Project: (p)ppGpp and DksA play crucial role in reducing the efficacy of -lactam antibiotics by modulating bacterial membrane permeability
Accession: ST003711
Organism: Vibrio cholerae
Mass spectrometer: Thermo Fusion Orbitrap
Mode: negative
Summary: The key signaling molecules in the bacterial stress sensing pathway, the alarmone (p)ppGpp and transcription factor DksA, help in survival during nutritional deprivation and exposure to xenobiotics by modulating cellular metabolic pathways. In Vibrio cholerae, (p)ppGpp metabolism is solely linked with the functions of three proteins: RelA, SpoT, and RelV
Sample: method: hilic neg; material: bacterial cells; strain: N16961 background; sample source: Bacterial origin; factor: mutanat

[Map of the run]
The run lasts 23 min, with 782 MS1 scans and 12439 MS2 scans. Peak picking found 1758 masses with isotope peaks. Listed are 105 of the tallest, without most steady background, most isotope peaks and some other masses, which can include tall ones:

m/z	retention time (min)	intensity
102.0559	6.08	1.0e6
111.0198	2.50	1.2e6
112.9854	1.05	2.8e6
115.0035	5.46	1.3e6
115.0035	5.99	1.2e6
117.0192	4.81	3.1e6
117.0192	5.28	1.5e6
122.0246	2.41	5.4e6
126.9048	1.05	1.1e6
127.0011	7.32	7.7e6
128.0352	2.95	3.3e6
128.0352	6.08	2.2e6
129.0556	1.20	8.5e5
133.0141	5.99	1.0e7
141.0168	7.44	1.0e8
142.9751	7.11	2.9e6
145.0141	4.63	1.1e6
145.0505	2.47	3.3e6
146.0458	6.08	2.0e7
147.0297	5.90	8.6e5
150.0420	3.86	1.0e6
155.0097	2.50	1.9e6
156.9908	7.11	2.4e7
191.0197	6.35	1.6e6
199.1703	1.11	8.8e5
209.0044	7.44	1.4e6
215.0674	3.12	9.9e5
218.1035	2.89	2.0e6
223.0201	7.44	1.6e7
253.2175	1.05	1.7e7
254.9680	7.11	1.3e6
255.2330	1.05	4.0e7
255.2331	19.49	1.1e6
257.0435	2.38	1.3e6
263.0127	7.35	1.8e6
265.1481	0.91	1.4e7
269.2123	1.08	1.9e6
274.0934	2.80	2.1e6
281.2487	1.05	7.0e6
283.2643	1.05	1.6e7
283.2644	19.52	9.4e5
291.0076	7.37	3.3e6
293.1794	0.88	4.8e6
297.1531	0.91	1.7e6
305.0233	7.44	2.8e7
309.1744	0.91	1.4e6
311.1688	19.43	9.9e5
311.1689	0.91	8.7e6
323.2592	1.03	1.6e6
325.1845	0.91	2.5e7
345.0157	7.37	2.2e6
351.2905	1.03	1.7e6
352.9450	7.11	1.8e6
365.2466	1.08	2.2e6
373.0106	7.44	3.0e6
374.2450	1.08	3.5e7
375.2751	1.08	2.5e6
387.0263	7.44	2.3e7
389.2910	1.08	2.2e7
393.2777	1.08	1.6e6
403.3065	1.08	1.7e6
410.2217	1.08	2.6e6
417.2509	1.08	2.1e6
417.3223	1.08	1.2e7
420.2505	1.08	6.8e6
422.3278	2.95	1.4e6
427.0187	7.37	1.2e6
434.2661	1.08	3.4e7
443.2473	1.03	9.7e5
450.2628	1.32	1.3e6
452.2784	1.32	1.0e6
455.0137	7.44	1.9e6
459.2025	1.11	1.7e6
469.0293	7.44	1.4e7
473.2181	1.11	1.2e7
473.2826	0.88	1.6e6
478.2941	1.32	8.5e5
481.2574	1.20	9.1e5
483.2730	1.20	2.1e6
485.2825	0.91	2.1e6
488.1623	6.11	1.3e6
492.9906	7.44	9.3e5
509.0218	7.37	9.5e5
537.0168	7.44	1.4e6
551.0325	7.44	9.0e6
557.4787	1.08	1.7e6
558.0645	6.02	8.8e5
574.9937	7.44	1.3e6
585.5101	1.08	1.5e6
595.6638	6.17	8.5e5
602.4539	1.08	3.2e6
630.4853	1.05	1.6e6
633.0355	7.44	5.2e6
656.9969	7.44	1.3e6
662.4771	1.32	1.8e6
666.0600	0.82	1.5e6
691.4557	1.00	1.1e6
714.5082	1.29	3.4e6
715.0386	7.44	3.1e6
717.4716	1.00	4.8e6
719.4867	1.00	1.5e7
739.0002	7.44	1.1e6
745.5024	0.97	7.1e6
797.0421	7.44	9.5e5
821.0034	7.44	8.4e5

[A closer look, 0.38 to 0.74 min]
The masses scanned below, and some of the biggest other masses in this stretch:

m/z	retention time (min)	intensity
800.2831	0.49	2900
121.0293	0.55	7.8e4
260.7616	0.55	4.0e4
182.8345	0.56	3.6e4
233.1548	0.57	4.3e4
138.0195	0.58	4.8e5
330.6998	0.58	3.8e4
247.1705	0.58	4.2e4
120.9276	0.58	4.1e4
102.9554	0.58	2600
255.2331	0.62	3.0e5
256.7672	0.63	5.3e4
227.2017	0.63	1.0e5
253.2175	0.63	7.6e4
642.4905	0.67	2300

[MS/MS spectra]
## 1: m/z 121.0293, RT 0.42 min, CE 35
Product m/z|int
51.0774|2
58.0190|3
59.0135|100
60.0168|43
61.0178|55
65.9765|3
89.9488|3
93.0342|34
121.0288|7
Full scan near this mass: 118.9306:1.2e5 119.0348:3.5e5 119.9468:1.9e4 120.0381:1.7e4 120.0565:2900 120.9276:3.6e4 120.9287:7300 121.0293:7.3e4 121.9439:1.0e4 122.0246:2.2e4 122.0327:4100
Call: Ion C7H5O2-, likely [M-H]- of C7H6O2; structure open.

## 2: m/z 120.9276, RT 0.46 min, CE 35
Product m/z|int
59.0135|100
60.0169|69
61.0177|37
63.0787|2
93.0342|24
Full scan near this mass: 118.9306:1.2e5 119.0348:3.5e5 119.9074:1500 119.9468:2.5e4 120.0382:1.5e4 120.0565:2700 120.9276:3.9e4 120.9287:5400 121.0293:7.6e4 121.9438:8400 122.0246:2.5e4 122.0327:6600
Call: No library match. No confident formula. The spectrum may be mixed.

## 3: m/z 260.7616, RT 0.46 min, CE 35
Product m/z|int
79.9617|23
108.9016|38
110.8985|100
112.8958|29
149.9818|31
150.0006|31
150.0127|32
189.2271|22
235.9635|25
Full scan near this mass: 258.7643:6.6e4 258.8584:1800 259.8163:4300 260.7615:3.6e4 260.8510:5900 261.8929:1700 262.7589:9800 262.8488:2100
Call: Reads as inorganic or metal-containing ion. Confidence 0.80.

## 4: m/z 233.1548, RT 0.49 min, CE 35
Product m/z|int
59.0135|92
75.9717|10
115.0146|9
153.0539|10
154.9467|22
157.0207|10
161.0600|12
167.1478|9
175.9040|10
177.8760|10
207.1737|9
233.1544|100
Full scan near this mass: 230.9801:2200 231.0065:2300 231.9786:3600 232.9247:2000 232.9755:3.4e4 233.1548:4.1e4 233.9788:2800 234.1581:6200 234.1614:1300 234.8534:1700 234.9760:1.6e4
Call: Ion formula C15H21O2-; adduct and structure open. A better scan would help confirm this. Confidence 0.94.
Assigned peaks:
  233.1544 precursor
  161.0600 C10H9O2- loss of C5H12
  59.0135 C2H3O2-

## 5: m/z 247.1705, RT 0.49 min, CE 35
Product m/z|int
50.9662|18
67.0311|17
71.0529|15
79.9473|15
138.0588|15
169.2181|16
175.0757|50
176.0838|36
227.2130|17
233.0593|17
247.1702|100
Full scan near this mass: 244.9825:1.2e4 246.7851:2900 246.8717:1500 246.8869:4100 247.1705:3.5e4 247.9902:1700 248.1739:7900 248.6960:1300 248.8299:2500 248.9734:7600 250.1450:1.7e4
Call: Best ion formula, uncertain: C16H23O2-.

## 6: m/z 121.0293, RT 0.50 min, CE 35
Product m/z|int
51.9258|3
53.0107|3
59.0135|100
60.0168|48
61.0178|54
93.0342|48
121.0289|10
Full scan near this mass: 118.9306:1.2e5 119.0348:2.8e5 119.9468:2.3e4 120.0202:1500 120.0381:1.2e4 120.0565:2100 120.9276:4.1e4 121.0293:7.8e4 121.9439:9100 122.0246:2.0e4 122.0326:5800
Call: Ion C7H5O2-, likely [M-H]- of C7H6O2; structure open.

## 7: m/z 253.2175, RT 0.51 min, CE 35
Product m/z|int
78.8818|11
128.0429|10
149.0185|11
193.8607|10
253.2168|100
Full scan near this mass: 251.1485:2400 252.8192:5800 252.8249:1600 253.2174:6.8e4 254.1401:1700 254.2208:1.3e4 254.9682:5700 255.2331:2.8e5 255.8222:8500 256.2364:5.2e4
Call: Best ion formula, uncertain: C16H29O2-.

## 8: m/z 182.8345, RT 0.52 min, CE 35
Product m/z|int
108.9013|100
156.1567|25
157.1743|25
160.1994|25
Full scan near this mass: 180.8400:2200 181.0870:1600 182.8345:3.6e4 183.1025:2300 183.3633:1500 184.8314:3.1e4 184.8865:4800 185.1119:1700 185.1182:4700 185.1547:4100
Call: Reads as inorganic or metal-containing ion. A better scan would help confirm this. Confidence 0.78.

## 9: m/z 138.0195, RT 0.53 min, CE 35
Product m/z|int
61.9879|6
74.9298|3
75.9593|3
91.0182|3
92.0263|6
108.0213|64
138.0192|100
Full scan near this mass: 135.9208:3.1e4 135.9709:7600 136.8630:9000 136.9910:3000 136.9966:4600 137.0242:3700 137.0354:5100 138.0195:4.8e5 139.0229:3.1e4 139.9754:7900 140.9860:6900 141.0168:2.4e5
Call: Ion formula C6H4NO3-; adduct and structure open.

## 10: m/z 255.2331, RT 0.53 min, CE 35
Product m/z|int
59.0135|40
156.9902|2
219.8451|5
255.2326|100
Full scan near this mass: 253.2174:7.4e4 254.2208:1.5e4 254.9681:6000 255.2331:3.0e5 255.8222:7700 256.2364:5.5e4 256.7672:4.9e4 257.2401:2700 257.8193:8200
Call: [M-H]- of C16H32O2; a weak lead is Palmitic acid, CCCCCCCCCCCCCCCC(=O)O or something close to it. Confidence 0.54.
Assigned peaks:
  255.2326 precursor
  59.0135 C2H3O2-
Structure candidates for C16H32O2 [M-H]-, most likely first:
  Palmitic acid, CCCCCCCCCCCCCCCC(=O)O, p=0.27
  not listed, p=0.73

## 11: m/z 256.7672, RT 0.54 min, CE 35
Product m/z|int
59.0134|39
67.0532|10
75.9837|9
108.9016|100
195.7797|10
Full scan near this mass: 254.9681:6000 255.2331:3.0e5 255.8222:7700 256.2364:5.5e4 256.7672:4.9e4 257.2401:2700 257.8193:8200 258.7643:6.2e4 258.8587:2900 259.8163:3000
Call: Reads as inorganic or metal-containing ion. Confidence 0.65. The spectrum may be mixed.

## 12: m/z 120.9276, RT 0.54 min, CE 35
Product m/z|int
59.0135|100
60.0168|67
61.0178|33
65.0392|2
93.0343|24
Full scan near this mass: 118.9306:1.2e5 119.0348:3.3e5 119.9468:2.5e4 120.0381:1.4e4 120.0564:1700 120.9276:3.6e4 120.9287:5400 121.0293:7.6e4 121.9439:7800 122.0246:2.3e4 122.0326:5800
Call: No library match. No confident formula. The spectrum may be mixed.

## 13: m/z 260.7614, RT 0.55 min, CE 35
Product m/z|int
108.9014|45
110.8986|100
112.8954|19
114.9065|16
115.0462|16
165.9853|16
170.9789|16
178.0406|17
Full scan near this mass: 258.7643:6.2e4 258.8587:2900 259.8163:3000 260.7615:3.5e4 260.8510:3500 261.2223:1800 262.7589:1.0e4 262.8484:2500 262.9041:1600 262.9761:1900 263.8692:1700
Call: Reads as inorganic or metal-containing ion. A better scan would help confirm this. Confidence 0.78.

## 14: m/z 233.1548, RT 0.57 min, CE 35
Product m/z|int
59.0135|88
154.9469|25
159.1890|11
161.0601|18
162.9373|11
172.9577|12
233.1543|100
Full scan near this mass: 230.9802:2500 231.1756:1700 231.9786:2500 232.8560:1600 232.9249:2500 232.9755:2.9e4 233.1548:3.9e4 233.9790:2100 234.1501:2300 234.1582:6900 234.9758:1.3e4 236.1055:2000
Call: Ion C15H21O2-, likely [M-H]- of C15H22O2; structure open. Confidence 0.80.
Assigned peaks:
  233.1543 precursor
  161.0601 C10H9O2- loss of C5H12
  59.0135 C2H3O2-

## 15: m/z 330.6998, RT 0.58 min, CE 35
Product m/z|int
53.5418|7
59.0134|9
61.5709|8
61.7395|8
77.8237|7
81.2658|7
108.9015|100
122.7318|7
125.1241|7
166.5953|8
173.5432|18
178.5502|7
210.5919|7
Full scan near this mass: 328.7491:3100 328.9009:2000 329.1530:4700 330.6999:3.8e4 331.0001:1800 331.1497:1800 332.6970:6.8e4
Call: Reads as inorganic or metal-containing ion. A better scan would help confirm this. Confidence 0.78.

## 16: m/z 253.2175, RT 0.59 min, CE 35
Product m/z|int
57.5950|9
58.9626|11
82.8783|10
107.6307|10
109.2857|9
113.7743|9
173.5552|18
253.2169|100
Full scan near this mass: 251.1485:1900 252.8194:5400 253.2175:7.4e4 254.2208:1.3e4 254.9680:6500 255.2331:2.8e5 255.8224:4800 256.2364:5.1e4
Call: Best ion formula, uncertain: C16H29O2-. A better scan would help confirm this.

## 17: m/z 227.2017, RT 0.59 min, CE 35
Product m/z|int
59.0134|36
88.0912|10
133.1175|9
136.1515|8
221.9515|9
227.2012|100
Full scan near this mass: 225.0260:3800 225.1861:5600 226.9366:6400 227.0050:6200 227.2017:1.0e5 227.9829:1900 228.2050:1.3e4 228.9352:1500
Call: Ion C14H27O2-, likely [M-H]- of C14H28O2; structure open. Confidence 0.73.
Assigned peaks:
  227.2012 precursor
  59.0134 C2H3O2-
Structure candidates for C14H28O2 [M-H]-, most likely first:
  Dodecyl acetate, CCCCCCCCCCCCOC(C)=O, p=0.25
  dodecan-6-yl acetate, CCCCCCC(CCCCC)OC(C)=O, p=0.04
  not listed, p=0.71

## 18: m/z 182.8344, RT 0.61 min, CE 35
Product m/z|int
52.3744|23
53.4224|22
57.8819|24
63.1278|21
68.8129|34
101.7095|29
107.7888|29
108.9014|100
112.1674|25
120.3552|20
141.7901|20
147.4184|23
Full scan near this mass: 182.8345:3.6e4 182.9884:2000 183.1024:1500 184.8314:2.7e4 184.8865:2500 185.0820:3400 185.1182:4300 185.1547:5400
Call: Reads as inorganic or metal-containing ion. A better scan would help confirm this. Confidence 0.78.

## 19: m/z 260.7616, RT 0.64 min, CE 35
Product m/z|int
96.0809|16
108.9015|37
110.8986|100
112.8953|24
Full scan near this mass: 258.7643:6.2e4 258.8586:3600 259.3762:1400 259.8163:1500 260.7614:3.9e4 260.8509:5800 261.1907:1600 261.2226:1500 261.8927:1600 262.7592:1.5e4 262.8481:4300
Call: Reads as inorganic or metal-containing ion. A better scan would help confirm this. Confidence 0.78.

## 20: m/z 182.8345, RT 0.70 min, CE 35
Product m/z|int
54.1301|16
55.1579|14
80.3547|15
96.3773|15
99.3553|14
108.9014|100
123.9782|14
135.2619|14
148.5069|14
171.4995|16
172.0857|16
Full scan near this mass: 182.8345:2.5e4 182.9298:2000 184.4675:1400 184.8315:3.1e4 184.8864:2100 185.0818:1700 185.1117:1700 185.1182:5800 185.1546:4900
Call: Reads as inorganic or metal-containing ion. A better scan would help confirm this. Confidence 0.78.

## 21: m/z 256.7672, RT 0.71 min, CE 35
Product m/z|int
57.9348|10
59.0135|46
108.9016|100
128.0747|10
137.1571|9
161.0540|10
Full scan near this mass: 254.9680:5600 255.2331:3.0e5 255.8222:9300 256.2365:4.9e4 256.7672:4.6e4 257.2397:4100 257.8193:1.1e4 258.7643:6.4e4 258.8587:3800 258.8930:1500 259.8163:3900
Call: Reads as inorganic or metal-containing ion. A better scan would help confirm this. Confidence 0.78. The spectrum may be mixed.

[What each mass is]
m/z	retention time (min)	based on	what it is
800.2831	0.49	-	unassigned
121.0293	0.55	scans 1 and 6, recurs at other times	probably C7H6O2 [M-H]- (perhaps background, or a peak's tail)
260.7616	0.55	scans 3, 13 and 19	probably an inorganic or metal-containing ion
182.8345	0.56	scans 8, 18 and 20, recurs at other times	probably an inorganic or metal-containing ion (perhaps background, or a peak's tail)
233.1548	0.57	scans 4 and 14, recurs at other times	probably C15H22O2 [M-H]- (perhaps background, or a peak's tail)
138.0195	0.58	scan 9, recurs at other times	probably C6H4NO3- (perhaps background, or a peak's tail)
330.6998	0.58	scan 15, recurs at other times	probably an inorganic or metal-containing ion (perhaps background, or a peak's tail)
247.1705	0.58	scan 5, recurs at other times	tentatively C16H23O2- (perhaps background, or a peak's tail)
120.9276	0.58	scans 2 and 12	unassigned
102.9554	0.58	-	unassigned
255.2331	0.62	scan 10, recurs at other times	tentatively Palmitic acid or an isomer, C16H32O2 [M-H]- (perhaps background, or a peak's tail)
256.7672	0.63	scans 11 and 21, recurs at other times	probably an inorganic or metal-containing ion (perhaps background, or a peak's tail)
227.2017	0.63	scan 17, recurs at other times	probably C14H28O2 [M-H]- (perhaps background, or a peak's tail)
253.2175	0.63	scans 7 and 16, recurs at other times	tentatively C16H29O2- (perhaps background, or a peak's tail)
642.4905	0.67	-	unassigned